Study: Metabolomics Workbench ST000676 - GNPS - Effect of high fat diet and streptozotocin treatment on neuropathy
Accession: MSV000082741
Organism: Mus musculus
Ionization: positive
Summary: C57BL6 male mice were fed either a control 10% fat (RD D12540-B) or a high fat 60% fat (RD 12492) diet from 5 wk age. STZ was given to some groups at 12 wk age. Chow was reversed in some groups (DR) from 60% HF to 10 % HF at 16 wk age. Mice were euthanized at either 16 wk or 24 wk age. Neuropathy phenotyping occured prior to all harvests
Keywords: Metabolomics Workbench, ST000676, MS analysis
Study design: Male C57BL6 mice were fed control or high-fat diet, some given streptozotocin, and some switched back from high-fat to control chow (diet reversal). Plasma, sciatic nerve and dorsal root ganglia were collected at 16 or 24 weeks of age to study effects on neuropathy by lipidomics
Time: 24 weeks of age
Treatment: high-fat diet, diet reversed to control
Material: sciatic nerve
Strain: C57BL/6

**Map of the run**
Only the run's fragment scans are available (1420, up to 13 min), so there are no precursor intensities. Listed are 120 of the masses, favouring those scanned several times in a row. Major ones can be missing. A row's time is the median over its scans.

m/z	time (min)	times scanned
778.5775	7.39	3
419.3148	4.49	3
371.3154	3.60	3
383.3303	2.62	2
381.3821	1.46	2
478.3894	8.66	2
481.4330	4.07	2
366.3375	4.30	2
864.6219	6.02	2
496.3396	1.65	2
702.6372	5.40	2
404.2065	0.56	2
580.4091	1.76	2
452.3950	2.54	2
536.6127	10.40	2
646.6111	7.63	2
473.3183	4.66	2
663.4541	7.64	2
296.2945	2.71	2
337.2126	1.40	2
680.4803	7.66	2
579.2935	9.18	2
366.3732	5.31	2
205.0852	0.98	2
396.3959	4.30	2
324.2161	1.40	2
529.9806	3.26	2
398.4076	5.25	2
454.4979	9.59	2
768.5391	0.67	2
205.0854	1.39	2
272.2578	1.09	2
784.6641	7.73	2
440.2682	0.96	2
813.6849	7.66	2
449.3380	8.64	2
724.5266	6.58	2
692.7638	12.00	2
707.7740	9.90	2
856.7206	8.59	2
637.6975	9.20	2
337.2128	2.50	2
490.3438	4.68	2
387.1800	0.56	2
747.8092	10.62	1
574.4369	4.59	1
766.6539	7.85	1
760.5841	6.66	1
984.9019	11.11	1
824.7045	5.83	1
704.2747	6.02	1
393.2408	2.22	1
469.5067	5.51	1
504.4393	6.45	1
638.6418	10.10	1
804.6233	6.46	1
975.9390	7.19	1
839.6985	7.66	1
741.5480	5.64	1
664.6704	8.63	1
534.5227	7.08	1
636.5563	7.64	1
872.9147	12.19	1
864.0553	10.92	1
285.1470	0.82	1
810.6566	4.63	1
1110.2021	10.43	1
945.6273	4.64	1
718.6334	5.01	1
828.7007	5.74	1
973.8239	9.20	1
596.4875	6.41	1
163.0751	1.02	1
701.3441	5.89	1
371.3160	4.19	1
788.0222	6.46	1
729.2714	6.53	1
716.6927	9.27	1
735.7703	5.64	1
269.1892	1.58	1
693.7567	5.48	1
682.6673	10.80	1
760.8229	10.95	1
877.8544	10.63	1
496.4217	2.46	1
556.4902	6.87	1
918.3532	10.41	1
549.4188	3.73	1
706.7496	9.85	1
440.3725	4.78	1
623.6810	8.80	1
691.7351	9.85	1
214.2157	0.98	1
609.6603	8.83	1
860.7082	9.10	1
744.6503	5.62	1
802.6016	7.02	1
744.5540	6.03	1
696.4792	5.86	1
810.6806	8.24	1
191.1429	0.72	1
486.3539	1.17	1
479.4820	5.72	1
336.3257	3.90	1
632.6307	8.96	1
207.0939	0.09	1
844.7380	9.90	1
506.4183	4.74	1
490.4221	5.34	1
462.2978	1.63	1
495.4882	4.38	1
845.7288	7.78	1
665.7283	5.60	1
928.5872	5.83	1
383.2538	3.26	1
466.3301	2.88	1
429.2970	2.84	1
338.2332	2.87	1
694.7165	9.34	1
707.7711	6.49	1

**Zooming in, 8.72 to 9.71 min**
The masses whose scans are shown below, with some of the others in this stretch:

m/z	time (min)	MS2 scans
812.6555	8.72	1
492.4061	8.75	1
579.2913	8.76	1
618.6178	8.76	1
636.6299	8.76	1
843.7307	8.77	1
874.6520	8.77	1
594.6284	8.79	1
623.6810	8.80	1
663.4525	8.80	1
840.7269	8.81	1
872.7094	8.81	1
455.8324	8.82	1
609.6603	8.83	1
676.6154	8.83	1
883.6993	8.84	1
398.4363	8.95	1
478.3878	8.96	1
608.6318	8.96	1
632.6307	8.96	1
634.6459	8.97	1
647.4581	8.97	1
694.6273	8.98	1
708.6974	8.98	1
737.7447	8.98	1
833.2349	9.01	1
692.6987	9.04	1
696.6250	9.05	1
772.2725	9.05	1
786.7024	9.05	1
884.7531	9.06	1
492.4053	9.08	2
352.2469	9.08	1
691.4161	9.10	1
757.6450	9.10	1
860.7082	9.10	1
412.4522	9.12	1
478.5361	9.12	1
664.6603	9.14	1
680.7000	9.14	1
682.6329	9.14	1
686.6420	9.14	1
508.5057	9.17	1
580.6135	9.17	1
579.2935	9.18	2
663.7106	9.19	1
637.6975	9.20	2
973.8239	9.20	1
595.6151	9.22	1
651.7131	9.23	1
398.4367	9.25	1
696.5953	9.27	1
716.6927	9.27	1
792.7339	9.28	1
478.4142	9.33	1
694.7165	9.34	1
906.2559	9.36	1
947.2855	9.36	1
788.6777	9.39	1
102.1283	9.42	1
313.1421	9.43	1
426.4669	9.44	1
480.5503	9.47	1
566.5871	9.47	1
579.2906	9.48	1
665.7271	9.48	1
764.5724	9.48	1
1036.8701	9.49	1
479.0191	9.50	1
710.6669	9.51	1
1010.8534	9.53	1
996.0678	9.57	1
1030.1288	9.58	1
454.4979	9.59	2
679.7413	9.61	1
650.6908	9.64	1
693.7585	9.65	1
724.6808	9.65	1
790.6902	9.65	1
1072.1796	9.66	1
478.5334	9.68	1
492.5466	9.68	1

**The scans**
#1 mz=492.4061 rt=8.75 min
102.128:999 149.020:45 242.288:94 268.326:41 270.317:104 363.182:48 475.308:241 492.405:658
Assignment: Tentative composition C30H54NO4+. This scan alone may not settle the call.
Assigned peaks: 492.405: C30H54NO4+ precursor | 270.317: C18H40N+

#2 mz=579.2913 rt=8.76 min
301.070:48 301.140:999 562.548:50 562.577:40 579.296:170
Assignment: Composition C32H44NaO8+; not identified further.
Assigned peaks: 579.296: C32H44NaO8+ precursor | 301.140: C16H22NaO4+

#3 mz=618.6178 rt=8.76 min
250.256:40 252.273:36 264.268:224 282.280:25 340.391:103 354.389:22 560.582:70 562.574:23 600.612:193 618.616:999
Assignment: Composition C41H80NO2+; not identified further. This scan alone may not settle the call.

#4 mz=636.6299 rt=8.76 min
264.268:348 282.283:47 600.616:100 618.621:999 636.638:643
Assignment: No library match. Candidate ion formulas, none certain: C41H82NO3+, score 0.94. Top candidate: [M+H]+ of C41H81NO3. Assuming C41H82NO3+: assigned ions: 618.621 C41H80NO2+, 264.268 C18H34N+. Neutral losses: H2O to 618.621.

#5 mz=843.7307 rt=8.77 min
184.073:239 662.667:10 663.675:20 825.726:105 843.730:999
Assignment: Lipid: SM 44:1;O2 (C49H99N2O6P, [M+H]+).
Assigned peaks: 843.730: C49H100N2O6P+ precursor | 825.726: C49H98N2O5P+ (loss of H2O) | 663.675: C43H87N2O2+ | 184.073: C5H15NO4P+

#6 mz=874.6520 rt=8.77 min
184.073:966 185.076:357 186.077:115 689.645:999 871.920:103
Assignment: PS 42:1, C48H92NO10P, [M+H]+; phosphatidylserine by its class-specific fragments.
Assigned peaks: 689.645: C45H85O4+

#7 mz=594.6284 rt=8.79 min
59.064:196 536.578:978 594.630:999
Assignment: Likely inorganic or metal-containing ion.

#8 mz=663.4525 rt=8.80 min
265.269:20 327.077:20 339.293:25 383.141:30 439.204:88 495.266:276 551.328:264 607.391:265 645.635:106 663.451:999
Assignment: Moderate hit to Tris(2,4-di-tert-butylphenyl)phosphate, CC(C)(C)c1ccc(OP(=O)(Oc2ccc(C(C)(C)C)cc2C(C)(C)C)Oc2ccc(C(C)(C)C)cc2C(C)(C)C)c(C(C)(C)C)c1; C42H63O4P as [M+H]+. The formula is firmer than the structure. Belongs to Organic acids and derivatives > Organic phosphoric acids and derivatives.
Assigned peaks: 663.451: C42H64O4P+ precursor | 607.391: C38H56O4P+ (loss of C4H8) | 551.328: C34H48O4P+ | 495.266: C30H40O4P+ | 439.204: C26H32O4P+ | 383.141: C22H24O4P+

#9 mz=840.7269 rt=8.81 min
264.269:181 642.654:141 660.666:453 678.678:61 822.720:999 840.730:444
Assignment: C50H98NO8+; most likely C50H97NO8 as [M+H]+. No structure assigned. Class: Sphingolipids.
Assigned peaks: 840.730: C50H98NO8+ precursor | 822.720: C50H96NO7+ (loss of H2O) | 678.678: C44H88NO3+ | 660.666: C44H86NO2+ | 642.654: C44H84NO+ | 264.269: C18H34N+

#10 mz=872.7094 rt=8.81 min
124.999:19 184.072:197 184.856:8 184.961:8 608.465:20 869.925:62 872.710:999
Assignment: Fragments are those of a phosphatidylcholine. Mass fits PC 42:1, C50H98NO8P, as [M+H]+.
Assigned peaks: 872.710: C50H99NO8P+ precursor | 608.465: C32H67NO7P+ | 184.072: C5H15NO4P+ | 124.999: C2H6O4P+

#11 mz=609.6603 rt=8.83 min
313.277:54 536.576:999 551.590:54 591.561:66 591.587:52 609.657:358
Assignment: Likely inorganic or metal-containing ion. This scan alone may not settle the call.

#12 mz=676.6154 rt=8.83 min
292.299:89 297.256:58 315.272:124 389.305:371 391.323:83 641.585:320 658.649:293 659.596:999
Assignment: Tentative composition C43H80NO4+. The selected precursor is its M+2 isotope peak.

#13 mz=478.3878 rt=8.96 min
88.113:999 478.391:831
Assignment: Tentative composition C29H52NO4+.
Assigned peaks: 478.391: C29H52NO4+ precursor | 88.113: C5H14N+

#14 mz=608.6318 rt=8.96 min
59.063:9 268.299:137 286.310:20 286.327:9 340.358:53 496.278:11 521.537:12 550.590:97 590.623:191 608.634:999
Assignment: C40H82NO2+; most likely C40H81NO2 as [M+H]+. No structure assigned. Class: Fatty Acyls.
Assigned peaks: 608.634: C40H82NO2+ precursor | 590.623: C40H80NO+ (loss of H2O) | 550.590: C37H76NO+ (loss of C3H6O) | 340.358: C22H46NO+ | 286.310: C18H40NO+ | 268.299: C18H38N+

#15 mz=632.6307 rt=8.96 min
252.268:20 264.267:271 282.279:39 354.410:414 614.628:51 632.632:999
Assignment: Composition C42H82NO2+; not identified further. Class: Sphingolipids.
Assigned peaks: 632.632: C42H82NO2+ precursor | 354.410: C24H52N+ | 282.279: C18H36NO+ | 264.267: C18H34N+ | 252.268: C17H34N+

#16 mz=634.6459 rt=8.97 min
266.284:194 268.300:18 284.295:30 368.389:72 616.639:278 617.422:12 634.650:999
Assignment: Composition C42H84NO2+; not identified further.
Assigned peaks: 634.650: C42H84NO2+ precursor | 616.639: C42H82NO+ (loss of H2O) | 368.389: C24H50NO+ | 284.295: C18H38NO+ | 268.300: C18H38N+ | 266.284: C18H36N+

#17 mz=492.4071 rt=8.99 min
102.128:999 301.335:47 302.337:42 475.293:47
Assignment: Tentative composition C30H54NO4+. This scan alone may not settle the call.
Assigned peaks: 102.128: C6H16N+

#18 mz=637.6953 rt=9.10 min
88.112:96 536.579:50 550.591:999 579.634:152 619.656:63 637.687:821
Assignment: Likely inorganic or metal-containing ion.

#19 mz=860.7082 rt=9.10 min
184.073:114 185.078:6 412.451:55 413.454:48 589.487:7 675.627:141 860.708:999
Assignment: Fragments are those of a phosphatidylcholine. Mass fits PC 41:0, C49H98NO8P, as [M+H]+.
Assigned peaks: 860.708: C49H99NO8P+ precursor | 675.627: C44H83O4+ | 412.451: C27H58NO+ | 184.073: C5H15NO4P+

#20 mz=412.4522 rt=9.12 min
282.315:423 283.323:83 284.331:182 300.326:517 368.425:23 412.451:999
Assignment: C27H58NO+; most likely C27H58NO as [M]+. No structure assigned. Class: Organonitrogen compounds.
Assigned peaks: 412.451: C27H58NO+ precursor | 368.425: C25H54N+ (loss of C2H4O) | 300.326: C19H42NO+ | 284.331: C19H42N+ | 282.315: C19H40N+

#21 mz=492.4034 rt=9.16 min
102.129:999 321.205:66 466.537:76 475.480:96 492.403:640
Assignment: Tentative composition C30H54NO4+. This scan alone may not settle the call.
Assigned peaks: 492.403: C30H54NO4+ precursor | 321.205: C19H29O4+ | 102.129: C6H16N+

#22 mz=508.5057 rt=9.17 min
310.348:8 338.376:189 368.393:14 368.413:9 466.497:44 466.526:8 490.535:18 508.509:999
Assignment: Tentative composition C33H66NO2+.
Assigned peaks: 508.509: C33H66NO2+ precursor | 466.497: C31H64NO+ (loss of C2H2O) | 338.376: C23H48N+ | 310.348: C21H44N+

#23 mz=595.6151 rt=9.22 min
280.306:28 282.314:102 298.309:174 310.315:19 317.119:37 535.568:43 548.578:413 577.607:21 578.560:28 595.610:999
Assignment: Tentative composition C38H79N2O2+.
Assigned peaks: 595.610: C38H79N2O2+ precursor | 577.607: C38H77N2O+ (loss of H2O) | 548.578: C37H74NO+ (loss of CH5NO) | 298.309: C19H40NO+ | 282.314: C19H40N+

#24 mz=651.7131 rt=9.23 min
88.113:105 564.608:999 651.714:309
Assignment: Likely inorganic or metal-containing ion. This scan alone may not settle the call.

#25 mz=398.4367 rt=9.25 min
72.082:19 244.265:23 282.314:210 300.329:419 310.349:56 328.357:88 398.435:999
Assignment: Composition C26H56NO+; not identified further. This scan alone may not settle the call.

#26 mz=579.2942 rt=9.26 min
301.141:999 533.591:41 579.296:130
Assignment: Composition C32H44NaO8+; not identified further. This scan alone may not settle the call.
Assigned peaks: 579.296: C32H44NaO8+ precursor | 301.141: C16H22NaO4+

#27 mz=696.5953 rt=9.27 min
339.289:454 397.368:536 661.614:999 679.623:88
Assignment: Tentative composition C45H78NO4+. This scan alone may not settle the call.

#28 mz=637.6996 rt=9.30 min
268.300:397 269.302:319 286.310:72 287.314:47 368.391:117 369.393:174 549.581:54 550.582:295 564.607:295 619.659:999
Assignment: Likely inorganic or metal-containing ion. This scan alone may not settle the call.

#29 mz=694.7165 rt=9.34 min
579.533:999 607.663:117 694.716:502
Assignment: Likely inorganic or metal-containing ion.

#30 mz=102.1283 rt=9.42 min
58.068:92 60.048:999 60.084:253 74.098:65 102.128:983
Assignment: Tentative composition C6H16N+. Much of the strong signal is not assigned to this ion.

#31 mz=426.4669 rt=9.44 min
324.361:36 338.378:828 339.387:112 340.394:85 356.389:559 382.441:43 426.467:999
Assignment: Composition C28H60NO+; not identified further. Class: Organonitrogen compounds.
Assigned peaks: 426.467: C28H60NO+ precursor | 382.441: C26H56N+ (loss of C2H4O) | 356.389: C23H50NO+ (loss of C5H10) | 340.394: C23H50N+ (loss of C5H10O) | 338.378: C23H48N+ (loss of C5H12O) | 324.361: C22H46N+

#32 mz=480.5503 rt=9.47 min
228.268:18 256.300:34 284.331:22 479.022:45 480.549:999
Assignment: Composition C33H70N+; not identified further. Class: Organonitrogen compounds.
Assigned peaks: 480.549: C33H70N+ precursor | 284.331: C19H42N+ | 256.300: C17H38N+ | 228.268: C15H34N+

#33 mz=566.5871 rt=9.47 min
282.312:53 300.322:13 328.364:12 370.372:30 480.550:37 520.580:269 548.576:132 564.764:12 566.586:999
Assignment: C37H76NO2+; most likely C37H75NO2 as [M+H]+. No structure assigned.
Assigned peaks: 566.586: C37H76NO2+ precursor | 548.576: C37H74NO+ (loss of H2O) | 520.580: C36H74N+ (loss of CH2O2) | 480.550: C33H70N+ (loss of C4H6O2)

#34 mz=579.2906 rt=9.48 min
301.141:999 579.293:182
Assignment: Tentative composition C32H44NaO8+.
Assigned peaks: 579.293: C32H44NaO8+ precursor | 301.141: C16H22NaO4+

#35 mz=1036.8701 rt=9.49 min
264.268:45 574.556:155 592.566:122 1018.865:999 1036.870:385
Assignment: C62H118NO10+; most likely C62H117NO10 as [M+H]+. No structure assigned. Class: Sphingolipids.
Assigned peaks: 1036.870: C62H118NO10+ precursor | 1018.865: C62H116NO9+ (loss of H2O) | 592.566: C38H74NO3+ | 574.556: C38H72NO2+ | 264.268: C18H34N+

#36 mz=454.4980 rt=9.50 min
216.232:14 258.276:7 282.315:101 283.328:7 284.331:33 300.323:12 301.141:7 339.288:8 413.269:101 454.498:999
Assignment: Tentative composition C30H64NO+.
Assigned peaks: 454.498: C30H64NO+ precursor | 284.331: C19H42N+ | 282.315: C19H40N+ | 216.232: C13H30NO+

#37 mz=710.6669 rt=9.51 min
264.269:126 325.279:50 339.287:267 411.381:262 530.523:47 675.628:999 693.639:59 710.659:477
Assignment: DG 18:1_23:0, C44H84O5, [M+NH4]+; diacylglycerol by its class-specific fragments.
Assigned peaks: 710.659: C44H88NO5+ precursor | 693.639: C44H85O5+ (loss of NH3) | 675.628: C44H83O4+ (loss of H2O + NH3) | 411.381: C26H51O3+ | 264.269: C18H34N+

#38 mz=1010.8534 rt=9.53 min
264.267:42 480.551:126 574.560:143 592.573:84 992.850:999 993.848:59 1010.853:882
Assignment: C60H116NO10+; most likely C60H115NO10 as [M+H]+. No structure assigned. Class: Sphingolipids.
Chance of each structure for C60H115NO10 [M+H]+: 27% CCCCCCCCCCCCCC=CC(O)C(COC1OC(CO)C(O)C(O)C1OC(=O)CCCCCCCCCCCCCCC)NC(=O)C(O)CCCCCCCCCCCCCCCCCC | 3% CCCCCCCCCCCC=CC(O)C(COC1OC(CO)C(O)C(O)C1OC(=O)CCCCCCCCCCCCCCC)NC(=O)C(O)CCCCCCCCCCCCCCCCCCCC | 70% something else
Assigned peaks: 1010.853: C60H116NO10+ precursor | 992.850: C60H114NO9+ (loss of H2O) | 480.551: C33H70N+ | 264.267: C18H34N+

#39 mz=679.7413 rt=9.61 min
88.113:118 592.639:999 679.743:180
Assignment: Likely inorganic or metal-containing ion. This scan alone may not settle the call.

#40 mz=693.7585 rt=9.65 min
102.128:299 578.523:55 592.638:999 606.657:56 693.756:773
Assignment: Likely inorganic or metal-containing ion.

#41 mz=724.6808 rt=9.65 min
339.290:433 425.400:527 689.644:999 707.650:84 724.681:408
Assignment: C45H90NO5+; most likely C45H86O5 as [M+NH4]+. No structure assigned. Class: Glycerolipids.
Assigned peaks: 724.681: C45H90NO5+ precursor | 689.644: C45H85O4+ (loss of H2O + NH3) | 425.400: C27H53O3+ | 339.290: C21H39O3+

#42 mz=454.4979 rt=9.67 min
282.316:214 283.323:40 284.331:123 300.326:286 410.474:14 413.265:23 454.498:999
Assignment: C30H64NO+; most likely C30H64NO as [M]+. No structure assigned.
Assigned peaks: 454.498: C30H64NO+ precursor | 410.474: C28H60N+ (loss of C2H4O) | 300.326: C19H42NO+ | 284.331: C19H42N+ | 282.316: C19H40N+

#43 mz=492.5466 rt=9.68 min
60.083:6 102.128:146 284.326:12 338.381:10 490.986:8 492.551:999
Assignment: Tentative composition C34H70N+. This scan alone may not settle the call.
Assigned peaks: 492.551: C34H70N+ precursor | 102.128: C6H16N+

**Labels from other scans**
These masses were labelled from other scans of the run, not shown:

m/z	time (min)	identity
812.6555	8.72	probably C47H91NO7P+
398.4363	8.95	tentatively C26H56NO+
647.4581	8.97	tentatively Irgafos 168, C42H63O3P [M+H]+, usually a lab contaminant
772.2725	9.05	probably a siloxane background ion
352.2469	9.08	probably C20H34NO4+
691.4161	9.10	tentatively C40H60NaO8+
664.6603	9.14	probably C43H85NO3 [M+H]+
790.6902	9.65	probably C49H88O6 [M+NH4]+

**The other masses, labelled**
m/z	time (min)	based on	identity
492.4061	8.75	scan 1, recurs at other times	tentatively C30H54NO4+ (perhaps background, or a peak's tail)
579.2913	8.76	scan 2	C32H44NaO8+
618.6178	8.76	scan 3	probably C41H80NO2+
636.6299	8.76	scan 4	unknown
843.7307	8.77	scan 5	SM 44:1;O2, C49H99N2O6P [M+H]+
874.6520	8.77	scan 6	PS 42:1, C48H92NO10P [M+H]+
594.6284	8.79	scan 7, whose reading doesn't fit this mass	unknown
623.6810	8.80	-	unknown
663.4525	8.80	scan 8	tentatively Tris(2,4-di-tert-butylphenyl)phosphate or an isomer, C42H63O4P [M+H]+, usually a lab contaminant
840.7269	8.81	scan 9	probably C50H97NO8 [M+H]+
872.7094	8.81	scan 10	PC 42:1, C50H98NO8P [M+H]+
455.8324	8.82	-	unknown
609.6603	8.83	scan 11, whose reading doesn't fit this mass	unknown
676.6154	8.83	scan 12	perhaps an isotope peak of C43H80NO4+
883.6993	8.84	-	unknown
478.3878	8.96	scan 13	tentatively C29H52NO4+
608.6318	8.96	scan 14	probably C40H81NO2 [M+H]+
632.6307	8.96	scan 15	C42H82NO2+
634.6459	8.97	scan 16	C42H84NO2+
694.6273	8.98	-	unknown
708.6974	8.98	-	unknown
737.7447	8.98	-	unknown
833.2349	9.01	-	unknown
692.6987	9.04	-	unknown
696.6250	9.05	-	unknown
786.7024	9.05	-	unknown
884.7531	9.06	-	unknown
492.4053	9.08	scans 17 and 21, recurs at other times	tentatively C30H54NO4+ (perhaps background, or a peak's tail)
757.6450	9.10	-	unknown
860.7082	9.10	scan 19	PC 41:0, C49H98NO8P [M+H]+
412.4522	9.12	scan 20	probably C27H58NO [M]+
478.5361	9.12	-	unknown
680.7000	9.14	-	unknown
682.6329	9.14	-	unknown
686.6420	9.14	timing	probably [M+Na]+ of the molecule that gives 664.6603 (C43H85NO3)
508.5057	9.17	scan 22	tentatively C33H66NO2+
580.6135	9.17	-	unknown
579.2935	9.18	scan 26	probably C32H44NaO8+
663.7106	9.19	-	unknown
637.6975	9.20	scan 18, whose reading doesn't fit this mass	unknown
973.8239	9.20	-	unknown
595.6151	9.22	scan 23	tentatively C38H79N2O2+
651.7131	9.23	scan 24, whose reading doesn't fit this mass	unknown
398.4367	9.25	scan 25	probably C26H56NO+
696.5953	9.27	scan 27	tentatively C45H78NO4+
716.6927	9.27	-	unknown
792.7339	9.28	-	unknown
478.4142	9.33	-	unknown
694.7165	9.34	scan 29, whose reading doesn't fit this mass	unknown
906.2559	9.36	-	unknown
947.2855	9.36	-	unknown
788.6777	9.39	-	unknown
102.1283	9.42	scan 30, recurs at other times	tentatively C6H16N+ (the spectrum may be mixed) (perhaps background, or a peak's tail)
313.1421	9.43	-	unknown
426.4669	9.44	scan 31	C28H60NO+
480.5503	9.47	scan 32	C33H70N+
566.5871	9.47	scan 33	probably C37H75NO2 [M+H]+
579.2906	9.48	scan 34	tentatively C32H44NaO8+
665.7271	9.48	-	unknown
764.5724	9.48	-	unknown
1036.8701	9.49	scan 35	probably C62H117NO10 [M+H]+
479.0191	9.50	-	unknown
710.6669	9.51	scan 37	DG 18:1_23:0, C44H84O5 [M+NH4]+
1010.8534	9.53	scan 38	probably C60H115NO10 [M+H]+
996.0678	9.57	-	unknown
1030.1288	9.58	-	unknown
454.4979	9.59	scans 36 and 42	probably C30H64NO [M]+
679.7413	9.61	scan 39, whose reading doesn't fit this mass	unknown
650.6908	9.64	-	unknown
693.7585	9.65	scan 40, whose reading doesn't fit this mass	unknown
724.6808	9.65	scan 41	probably C45H86O5 [M+NH4]+
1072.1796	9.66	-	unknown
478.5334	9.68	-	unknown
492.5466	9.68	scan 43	tentatively C34H70N+

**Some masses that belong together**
- At 9.14 min, 2 masses probably come from one molecule, C43H85NO3: 664.6603 [M+H]+ and 686.6420 [M+Na]+.